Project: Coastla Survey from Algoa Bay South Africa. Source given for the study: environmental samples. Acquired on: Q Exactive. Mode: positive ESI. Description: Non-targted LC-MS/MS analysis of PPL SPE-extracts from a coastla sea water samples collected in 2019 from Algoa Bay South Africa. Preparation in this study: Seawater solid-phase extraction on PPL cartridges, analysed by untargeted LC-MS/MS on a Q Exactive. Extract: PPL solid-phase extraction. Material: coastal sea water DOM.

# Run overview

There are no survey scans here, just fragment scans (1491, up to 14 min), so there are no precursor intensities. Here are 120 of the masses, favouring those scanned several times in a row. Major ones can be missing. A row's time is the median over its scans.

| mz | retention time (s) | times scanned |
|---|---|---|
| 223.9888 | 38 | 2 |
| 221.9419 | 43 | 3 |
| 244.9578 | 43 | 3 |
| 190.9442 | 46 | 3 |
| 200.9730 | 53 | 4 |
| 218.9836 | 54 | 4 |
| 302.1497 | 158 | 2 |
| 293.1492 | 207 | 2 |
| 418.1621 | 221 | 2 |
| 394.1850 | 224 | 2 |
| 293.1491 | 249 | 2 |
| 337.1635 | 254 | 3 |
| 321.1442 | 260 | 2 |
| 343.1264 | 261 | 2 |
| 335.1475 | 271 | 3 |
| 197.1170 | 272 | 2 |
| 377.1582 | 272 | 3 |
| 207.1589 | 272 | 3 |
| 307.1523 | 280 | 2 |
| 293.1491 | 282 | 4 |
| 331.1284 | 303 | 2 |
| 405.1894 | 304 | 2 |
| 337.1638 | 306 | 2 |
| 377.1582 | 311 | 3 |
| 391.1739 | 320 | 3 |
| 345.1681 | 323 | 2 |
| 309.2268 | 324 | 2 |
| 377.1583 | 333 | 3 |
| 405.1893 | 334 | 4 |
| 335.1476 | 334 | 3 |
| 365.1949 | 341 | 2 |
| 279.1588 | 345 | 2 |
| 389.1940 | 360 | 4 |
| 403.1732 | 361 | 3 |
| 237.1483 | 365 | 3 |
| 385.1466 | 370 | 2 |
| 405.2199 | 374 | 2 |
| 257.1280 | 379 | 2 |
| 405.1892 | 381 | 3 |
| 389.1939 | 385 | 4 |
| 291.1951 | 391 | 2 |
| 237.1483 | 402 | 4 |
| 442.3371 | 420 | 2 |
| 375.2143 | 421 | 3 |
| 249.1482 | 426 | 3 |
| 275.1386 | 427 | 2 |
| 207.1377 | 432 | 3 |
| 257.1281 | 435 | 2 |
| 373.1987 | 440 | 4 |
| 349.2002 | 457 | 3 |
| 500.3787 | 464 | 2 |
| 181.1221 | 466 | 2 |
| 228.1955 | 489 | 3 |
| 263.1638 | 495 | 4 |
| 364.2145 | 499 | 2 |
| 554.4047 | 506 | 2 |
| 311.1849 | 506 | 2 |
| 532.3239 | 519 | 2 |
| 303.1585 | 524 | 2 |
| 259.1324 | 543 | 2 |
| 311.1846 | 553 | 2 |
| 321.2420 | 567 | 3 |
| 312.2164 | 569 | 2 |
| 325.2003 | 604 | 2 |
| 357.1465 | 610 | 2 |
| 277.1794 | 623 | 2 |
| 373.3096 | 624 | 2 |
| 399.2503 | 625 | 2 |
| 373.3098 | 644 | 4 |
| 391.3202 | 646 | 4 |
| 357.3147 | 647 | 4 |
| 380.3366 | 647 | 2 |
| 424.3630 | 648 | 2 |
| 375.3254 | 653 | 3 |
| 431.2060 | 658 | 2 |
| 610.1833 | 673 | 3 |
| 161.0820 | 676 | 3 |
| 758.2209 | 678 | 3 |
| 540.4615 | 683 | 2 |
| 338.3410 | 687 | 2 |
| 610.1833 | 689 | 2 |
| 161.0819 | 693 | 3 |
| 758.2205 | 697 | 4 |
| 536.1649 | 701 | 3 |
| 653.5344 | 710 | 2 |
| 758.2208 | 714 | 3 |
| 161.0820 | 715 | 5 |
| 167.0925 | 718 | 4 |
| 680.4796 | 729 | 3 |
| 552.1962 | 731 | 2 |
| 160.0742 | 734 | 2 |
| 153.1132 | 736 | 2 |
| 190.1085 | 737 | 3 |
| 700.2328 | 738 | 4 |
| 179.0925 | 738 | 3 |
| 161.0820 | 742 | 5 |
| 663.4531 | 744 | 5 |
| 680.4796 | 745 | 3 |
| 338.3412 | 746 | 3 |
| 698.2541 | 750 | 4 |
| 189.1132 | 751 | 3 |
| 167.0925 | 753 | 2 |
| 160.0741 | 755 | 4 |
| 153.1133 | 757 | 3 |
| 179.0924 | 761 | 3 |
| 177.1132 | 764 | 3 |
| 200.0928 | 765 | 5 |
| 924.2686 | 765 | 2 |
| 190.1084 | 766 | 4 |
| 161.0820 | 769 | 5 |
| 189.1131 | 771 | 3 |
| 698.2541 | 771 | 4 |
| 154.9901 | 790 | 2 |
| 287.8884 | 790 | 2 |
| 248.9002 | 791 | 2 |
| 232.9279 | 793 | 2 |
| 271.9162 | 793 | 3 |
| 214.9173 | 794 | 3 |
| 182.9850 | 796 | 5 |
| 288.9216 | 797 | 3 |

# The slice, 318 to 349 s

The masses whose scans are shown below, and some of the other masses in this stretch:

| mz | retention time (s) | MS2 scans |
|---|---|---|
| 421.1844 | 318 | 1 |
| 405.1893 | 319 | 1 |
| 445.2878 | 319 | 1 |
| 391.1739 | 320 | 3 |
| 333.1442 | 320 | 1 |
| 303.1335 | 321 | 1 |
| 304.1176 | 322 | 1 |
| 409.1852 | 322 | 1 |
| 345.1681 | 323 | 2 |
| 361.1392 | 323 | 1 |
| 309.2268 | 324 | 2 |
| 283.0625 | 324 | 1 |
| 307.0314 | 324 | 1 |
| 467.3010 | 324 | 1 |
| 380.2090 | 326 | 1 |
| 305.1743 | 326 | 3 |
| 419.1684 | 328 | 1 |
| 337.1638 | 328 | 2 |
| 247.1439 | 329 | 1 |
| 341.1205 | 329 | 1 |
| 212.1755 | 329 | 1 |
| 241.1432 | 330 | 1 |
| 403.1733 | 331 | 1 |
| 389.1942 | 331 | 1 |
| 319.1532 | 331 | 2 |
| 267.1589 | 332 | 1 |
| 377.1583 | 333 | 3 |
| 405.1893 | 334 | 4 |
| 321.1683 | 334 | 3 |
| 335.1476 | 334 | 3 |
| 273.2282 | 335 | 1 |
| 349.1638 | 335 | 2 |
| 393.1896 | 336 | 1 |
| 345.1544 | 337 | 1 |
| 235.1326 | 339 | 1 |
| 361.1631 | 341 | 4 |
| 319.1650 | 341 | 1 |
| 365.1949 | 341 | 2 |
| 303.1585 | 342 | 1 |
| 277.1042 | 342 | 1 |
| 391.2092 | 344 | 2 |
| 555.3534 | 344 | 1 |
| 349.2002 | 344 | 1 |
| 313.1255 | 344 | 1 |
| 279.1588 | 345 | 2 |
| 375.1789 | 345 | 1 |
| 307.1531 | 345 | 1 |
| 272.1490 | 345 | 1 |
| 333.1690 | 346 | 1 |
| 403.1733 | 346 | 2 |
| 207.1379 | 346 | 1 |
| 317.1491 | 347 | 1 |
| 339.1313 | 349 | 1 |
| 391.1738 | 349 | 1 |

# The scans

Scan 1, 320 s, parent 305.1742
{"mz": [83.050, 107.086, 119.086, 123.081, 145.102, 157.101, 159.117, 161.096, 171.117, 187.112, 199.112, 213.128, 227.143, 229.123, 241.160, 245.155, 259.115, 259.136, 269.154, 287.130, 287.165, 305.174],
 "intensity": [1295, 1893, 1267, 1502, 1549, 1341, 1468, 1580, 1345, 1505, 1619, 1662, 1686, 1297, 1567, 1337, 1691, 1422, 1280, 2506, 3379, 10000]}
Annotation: Composition C18H25O4+; not identified further. Confidence 1.00.

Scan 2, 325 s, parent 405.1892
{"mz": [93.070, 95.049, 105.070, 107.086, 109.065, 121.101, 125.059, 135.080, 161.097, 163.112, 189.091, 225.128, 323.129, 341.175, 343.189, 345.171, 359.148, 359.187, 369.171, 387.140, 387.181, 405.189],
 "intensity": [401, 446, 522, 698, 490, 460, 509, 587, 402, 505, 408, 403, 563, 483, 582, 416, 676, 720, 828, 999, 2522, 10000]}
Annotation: Precursor loses C2H6O to 359.148, CH2O2 + H2O to 341.175, C6H12O6 to 225.128. By mass alone: 163.112 C11H15O+, 135.080 C9H11O+, 109.065 C7H9O+, 107.086 C8H11+, 105.070 C8H9+.

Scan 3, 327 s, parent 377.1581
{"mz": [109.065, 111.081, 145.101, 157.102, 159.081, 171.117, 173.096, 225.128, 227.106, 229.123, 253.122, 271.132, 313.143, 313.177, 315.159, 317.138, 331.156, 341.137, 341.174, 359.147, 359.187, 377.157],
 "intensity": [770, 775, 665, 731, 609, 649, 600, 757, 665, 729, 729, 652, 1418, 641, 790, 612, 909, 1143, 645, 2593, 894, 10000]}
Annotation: Precursor loses 2 H2O to 341.137, C2H4O2 to 317.138, CH2O2 + H2O to 313.143. By mass alone: 171.117 C13H15+, 157.102 C12H13+, 111.081 C7H11O+, 109.065 C7H9O+.

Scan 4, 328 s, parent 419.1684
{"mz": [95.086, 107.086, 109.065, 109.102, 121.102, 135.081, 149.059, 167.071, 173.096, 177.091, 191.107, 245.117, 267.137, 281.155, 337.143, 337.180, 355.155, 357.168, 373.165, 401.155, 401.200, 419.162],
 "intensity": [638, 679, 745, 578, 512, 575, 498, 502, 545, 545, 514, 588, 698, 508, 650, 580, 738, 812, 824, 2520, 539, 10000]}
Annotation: Precursor loses CH2O2 to 373.165. By mass alone: 135.081 C9H11O+, 109.102 C8H13+, 109.065 C7H9O+, 107.086 C8H11+, 95.086 C7H11+.

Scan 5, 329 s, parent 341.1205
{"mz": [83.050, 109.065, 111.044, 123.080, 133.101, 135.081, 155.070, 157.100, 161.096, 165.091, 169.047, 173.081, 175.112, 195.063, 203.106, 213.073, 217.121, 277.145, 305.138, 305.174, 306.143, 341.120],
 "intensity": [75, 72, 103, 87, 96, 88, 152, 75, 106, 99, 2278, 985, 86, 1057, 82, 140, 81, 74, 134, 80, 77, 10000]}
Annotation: Precursor loses C6H10O4 to 195.063. [M+Na]+ of C14H22O8; a weak lead is 6-[2-(5-carboxypentanoyloxy)ethoxy]-6-oxohexanoic acid, O=C(O)CCCCC(=O)OCCOC(=O)CCCCC(=O)O or something close to it. Confidence 0.51.
Structure candidates for C14H22O8 [M+Na]+, most likely first:
- 6-[2-(5-carboxypentanoyloxy)ethoxy]-6-oxohexanoic acid, O=C(O)CCCCC(=O)OCCOC(=O)CCCCC(=O)O: 0.36
- something else: 0.64

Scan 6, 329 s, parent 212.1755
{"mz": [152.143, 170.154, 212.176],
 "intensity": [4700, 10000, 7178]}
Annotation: Ion C11H22N3O+, likely [M+H]+ of C11H21N3O; structure open. Confidence 0.82.

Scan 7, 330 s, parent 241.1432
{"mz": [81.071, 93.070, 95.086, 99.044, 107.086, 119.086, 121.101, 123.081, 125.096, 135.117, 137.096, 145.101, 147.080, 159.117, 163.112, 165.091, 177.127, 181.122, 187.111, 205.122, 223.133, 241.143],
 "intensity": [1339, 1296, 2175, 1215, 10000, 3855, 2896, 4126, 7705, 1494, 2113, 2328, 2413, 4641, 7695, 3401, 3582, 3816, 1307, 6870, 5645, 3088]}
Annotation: Ion C13H21O4+, likely [M+H]+ of C13H20O4; structure open. Confidence 0.86.

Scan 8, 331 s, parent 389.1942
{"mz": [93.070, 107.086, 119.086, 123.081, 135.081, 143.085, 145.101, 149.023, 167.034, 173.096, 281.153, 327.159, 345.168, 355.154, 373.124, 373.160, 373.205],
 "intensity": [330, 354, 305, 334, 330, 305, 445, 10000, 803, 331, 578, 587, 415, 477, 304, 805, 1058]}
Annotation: Composition C22H29O6+; not identified further. Confidence 0.99.

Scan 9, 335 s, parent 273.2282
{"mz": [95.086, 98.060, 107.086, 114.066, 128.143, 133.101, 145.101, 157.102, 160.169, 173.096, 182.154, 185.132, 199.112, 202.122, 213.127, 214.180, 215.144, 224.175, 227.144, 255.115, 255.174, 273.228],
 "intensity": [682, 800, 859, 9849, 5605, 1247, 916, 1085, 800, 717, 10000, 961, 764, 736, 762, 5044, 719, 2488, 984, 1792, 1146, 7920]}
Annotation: Ion C13H29N4O2+, likely [M+H]+ of C13H28N4O2; structure open. Confidence 0.76.

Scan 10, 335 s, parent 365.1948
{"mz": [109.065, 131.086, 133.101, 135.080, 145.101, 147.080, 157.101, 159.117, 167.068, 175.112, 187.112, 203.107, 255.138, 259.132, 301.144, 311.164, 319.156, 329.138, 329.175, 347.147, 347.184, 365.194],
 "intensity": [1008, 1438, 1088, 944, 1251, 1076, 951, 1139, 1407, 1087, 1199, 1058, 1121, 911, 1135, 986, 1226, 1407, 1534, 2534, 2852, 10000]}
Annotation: Precursor loses H2O to 347.184, 2 H2O to 329.175, 3 H2O to 311.164. By mass alone: 159.117 C12H15+, 157.101 C12H13+, 135.080 C9H11O+, 131.086 C10H11+, 109.065 C7H9O+.

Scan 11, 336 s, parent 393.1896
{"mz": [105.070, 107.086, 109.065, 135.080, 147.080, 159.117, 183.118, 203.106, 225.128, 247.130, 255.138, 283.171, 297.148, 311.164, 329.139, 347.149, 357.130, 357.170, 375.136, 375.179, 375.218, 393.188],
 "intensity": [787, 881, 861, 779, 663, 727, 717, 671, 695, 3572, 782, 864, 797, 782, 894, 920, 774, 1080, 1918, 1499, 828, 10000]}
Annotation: Precursor loses H2O to 375.179, 2 H2O to 357.170, C2H6O to 347.149. By mass alone: 159.117 C12H15+, 135.080 C9H11O+, 109.065 C7H9O+, 107.086 C8H11+, 105.070 C8H9+.

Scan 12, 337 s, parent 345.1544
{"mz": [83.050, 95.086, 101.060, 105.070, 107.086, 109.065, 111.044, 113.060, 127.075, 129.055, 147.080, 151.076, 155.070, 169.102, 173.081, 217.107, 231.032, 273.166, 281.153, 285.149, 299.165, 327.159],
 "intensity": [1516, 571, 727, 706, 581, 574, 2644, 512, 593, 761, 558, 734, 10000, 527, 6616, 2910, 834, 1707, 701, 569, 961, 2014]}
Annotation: Composition C16H25O8+; not identified further. Confidence 0.99.

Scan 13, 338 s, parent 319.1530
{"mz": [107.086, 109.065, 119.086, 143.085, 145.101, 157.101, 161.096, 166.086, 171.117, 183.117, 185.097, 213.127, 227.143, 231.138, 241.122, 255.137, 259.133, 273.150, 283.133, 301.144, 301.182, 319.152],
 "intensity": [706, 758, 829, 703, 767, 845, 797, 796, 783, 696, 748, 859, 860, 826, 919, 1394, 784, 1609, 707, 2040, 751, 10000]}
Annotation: Precursor loses H2O to 301.144, C2H4O2 to 259.133, CH2O2 + H2O to 255.137, C6H10O5 to 157.101. By mass alone: 171.117 C13H15+, 157.101 C12H13+, 119.086 C9H11+, 109.065 C7H9O+, 107.086 C8H11+.

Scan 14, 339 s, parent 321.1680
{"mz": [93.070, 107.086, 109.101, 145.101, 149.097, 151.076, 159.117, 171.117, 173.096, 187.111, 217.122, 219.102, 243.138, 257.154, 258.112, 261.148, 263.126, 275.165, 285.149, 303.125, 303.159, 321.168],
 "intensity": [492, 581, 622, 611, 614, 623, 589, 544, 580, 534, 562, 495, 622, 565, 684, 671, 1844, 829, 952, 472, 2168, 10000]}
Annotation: Precursor loses H2O to 303.159, 2 H2O to 285.149, CH2O2 to 275.165, C2H4O2 to 261.148. By mass alone: 173.096 C12H13O+, 159.117 C12H15+, 149.097 C10H13O+, 109.101 C8H13+, 107.086 C8H11+.

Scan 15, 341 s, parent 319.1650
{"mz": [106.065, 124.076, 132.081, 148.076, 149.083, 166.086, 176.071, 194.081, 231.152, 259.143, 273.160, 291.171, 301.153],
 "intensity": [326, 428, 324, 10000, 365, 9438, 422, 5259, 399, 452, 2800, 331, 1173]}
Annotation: Ion C17H23N2O4+, likely [M+H]+ of C17H22N2O4; structure open. Confidence 0.93.

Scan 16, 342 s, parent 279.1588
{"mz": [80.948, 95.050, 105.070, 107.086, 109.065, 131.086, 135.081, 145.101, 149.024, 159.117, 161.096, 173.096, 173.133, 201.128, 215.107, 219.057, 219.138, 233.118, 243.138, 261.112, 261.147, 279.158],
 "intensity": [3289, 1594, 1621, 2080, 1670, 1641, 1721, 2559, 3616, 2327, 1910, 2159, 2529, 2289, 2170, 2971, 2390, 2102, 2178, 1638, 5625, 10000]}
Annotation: Precursor loses 2 H2O to 243.138, C2H6O to 233.118, C2H4O2 to 219.138. Ion C16H23O4+, likely [M+H]+ of C16H22O4; structure open. Confidence 0.88.

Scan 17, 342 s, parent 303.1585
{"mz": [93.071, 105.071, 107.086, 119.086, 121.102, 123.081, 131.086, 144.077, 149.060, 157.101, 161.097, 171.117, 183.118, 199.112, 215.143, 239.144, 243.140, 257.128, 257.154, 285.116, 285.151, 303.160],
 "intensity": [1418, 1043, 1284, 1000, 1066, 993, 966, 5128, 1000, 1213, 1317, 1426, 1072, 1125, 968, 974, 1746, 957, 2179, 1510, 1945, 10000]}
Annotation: Precursor loses CH2O2 to 257.154, CH2O2 + H2O to 239.144, C5H8O4 to 171.117, C6H10O4 to 157.101. Composition C18H23O4+; not identified further. Confidence 0.97.

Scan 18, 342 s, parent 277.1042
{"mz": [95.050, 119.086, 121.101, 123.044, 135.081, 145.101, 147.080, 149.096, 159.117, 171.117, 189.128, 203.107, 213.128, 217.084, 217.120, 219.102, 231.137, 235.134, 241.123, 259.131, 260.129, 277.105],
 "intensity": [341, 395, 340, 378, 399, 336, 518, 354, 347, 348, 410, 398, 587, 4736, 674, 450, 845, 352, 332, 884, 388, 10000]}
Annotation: Precursor loses C2H4O2 to 217.084. Ion formula probably C13H18NaO5+. Confidence 0.61.

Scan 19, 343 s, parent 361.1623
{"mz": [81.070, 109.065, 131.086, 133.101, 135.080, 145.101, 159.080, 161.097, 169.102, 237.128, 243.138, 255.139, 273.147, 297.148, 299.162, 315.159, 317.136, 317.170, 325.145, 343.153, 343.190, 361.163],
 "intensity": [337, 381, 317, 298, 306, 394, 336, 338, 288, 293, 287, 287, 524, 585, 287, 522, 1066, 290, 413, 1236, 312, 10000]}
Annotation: Precursor loses H2O to 343.153, CH2O2 to 315.159, CH2O2 + H2O to 297.148. Ion formula probably C18H26NaO6+. Confidence 0.76.

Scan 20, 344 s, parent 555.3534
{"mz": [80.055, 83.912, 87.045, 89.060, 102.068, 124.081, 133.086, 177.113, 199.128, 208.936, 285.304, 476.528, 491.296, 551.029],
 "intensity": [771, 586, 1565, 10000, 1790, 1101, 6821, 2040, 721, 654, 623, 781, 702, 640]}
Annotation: By mass alone: 89.060 C4H9O2+, 87.045 C4H7O2+. Ranked ion formulas (unconfirmed): C30H51O9+, score 0.10.

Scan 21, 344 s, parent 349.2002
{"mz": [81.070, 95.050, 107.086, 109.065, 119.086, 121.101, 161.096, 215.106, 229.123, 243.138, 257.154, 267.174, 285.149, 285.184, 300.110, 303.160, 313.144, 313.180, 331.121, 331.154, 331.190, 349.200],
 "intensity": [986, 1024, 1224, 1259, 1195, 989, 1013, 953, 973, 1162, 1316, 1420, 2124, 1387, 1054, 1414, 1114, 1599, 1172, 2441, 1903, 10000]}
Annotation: Precursor loses H2O to 331.190, 2 H2O to 313.180, C2H6O to 303.160. Ion C20H29O5+, likely [M+H]+ of C20H28O5; structure open. Confidence 0.87.

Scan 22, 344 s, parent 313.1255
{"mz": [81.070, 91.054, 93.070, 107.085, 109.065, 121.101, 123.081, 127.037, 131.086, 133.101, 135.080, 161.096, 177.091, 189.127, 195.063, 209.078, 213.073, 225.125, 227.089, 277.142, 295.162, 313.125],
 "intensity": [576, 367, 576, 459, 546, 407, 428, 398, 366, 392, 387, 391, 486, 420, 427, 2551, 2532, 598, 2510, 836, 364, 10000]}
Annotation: Ion formula probably C13H22NaO7+. Confidence 0.82.

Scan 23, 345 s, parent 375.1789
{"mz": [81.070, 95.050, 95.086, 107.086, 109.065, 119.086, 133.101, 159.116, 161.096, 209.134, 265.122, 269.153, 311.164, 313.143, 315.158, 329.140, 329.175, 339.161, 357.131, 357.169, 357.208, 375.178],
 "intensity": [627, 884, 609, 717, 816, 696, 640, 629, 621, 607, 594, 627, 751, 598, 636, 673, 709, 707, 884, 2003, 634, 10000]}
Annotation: Precursor loses H2O to 357.169, CH2O2 to 329.175, C2H4O2 to 315.158, CH2O2 + H2O to 311.164. By mass alone: 119.086 C9H11+, 109.065 C7H9O+, 107.086 C8H11+, 95.050 C6H7O+, 81.070 C6H9+.

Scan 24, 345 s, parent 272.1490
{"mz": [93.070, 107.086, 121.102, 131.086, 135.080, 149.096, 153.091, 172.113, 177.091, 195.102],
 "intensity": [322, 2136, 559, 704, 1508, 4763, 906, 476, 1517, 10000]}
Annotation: Composition C13H22NO5+; not identified further. Confidence 1.00.

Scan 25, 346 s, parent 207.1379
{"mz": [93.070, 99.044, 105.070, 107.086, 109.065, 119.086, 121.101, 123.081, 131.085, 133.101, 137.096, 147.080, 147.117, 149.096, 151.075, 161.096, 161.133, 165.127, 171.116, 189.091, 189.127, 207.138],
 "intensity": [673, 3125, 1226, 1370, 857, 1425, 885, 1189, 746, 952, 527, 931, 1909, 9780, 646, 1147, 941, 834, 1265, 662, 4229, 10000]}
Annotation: Composition C13H19O2+; not identified further. Confidence 0.99.

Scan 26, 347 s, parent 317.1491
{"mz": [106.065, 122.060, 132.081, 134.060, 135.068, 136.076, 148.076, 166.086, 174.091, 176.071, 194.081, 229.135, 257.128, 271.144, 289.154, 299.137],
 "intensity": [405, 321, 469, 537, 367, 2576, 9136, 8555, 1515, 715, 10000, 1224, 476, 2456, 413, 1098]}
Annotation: Ion C17H21N2O4+, likely [M+H]+ of C17H20N2O4; structure open. Confidence 0.84.
Structure candidates for C17H20N2O4 [M+H]+, most likely first:
- Cc1c(C=O)[nH]c(Cc2[nH]c(C=O)c(C)c2CCC(=O)O)c1C (in silico): 0.13
- Cc1c(C=O)[nH]c(Cc2[nH]c(C=O)c(CCC(=O)O)c2C)c1C (in silico): 0.03
- something else: 0.84

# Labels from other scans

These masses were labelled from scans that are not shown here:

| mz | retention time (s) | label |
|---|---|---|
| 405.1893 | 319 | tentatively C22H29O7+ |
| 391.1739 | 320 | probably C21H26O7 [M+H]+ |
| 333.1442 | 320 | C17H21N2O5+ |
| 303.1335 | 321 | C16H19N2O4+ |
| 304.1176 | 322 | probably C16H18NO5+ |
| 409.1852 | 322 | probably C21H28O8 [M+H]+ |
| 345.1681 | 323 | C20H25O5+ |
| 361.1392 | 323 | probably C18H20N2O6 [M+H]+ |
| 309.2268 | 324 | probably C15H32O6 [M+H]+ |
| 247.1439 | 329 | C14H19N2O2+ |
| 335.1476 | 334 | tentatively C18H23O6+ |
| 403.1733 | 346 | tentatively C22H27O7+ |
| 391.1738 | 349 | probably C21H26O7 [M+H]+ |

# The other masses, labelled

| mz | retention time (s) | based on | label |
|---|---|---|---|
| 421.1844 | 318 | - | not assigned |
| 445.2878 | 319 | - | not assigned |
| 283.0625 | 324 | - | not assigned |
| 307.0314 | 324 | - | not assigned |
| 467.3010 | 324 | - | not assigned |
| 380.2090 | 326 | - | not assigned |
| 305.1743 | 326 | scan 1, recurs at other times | C18H25O4+ (perhaps background, or a peak's tail) |
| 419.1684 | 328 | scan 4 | not assigned |
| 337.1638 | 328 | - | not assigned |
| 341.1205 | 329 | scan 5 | tentatively 6-[2-(5-carboxypentanoyloxy)ethoxy]-6-oxohexanoic acid or an isomer, C14H22O8 [M+Na]+, usually a lab contaminant |
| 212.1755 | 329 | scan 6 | probably C11H21N3O [M+H]+ |
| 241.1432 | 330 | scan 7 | probably C13H20O4 [M+H]+ |
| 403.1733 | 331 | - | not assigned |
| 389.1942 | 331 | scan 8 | C22H29O6+ |
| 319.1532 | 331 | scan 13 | not assigned |
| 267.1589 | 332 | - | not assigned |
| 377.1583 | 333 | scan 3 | not assigned |
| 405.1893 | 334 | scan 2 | not assigned |
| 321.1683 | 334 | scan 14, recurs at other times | not assigned (perhaps background, or a peak's tail) |
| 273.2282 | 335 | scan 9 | probably C13H28N4O2 [M+H]+ |
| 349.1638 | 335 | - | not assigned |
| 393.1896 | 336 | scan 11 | not assigned |
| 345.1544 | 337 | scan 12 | C16H25O8+ |
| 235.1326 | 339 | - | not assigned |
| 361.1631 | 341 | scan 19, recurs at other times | tentatively C18H26NaO6+ (perhaps background, or a peak's tail) |
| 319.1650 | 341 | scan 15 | probably C17H22N2O4 [M+H]+ |
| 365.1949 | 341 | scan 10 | not assigned |
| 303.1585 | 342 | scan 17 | C18H23O4+ |
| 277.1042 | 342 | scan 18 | tentatively C13H18NaO5+ |
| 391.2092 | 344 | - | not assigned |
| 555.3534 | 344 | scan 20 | not assigned |
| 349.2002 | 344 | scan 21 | probably C20H28O5 [M+H]+ |
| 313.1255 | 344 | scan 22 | tentatively C13H22NaO7+ |
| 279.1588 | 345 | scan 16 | probably C16H22O4 [M+H]+ |
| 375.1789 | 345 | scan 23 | not assigned |
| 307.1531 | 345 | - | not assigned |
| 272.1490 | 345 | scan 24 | C13H22NO5+ |
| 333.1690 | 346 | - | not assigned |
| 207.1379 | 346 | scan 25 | C13H19O2+ |
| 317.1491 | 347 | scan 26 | probably C17H20N2O4 [M+H]+ |
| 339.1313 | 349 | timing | probably [M+Na]+ of the molecule that gives 317.1491 (C17H20N2O4) |

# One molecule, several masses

- At 347 s, 2 masses probably come from one molecule, C17H20N2O4: 317.1491 [M+H]+ and 339.1313 [M+Na]+.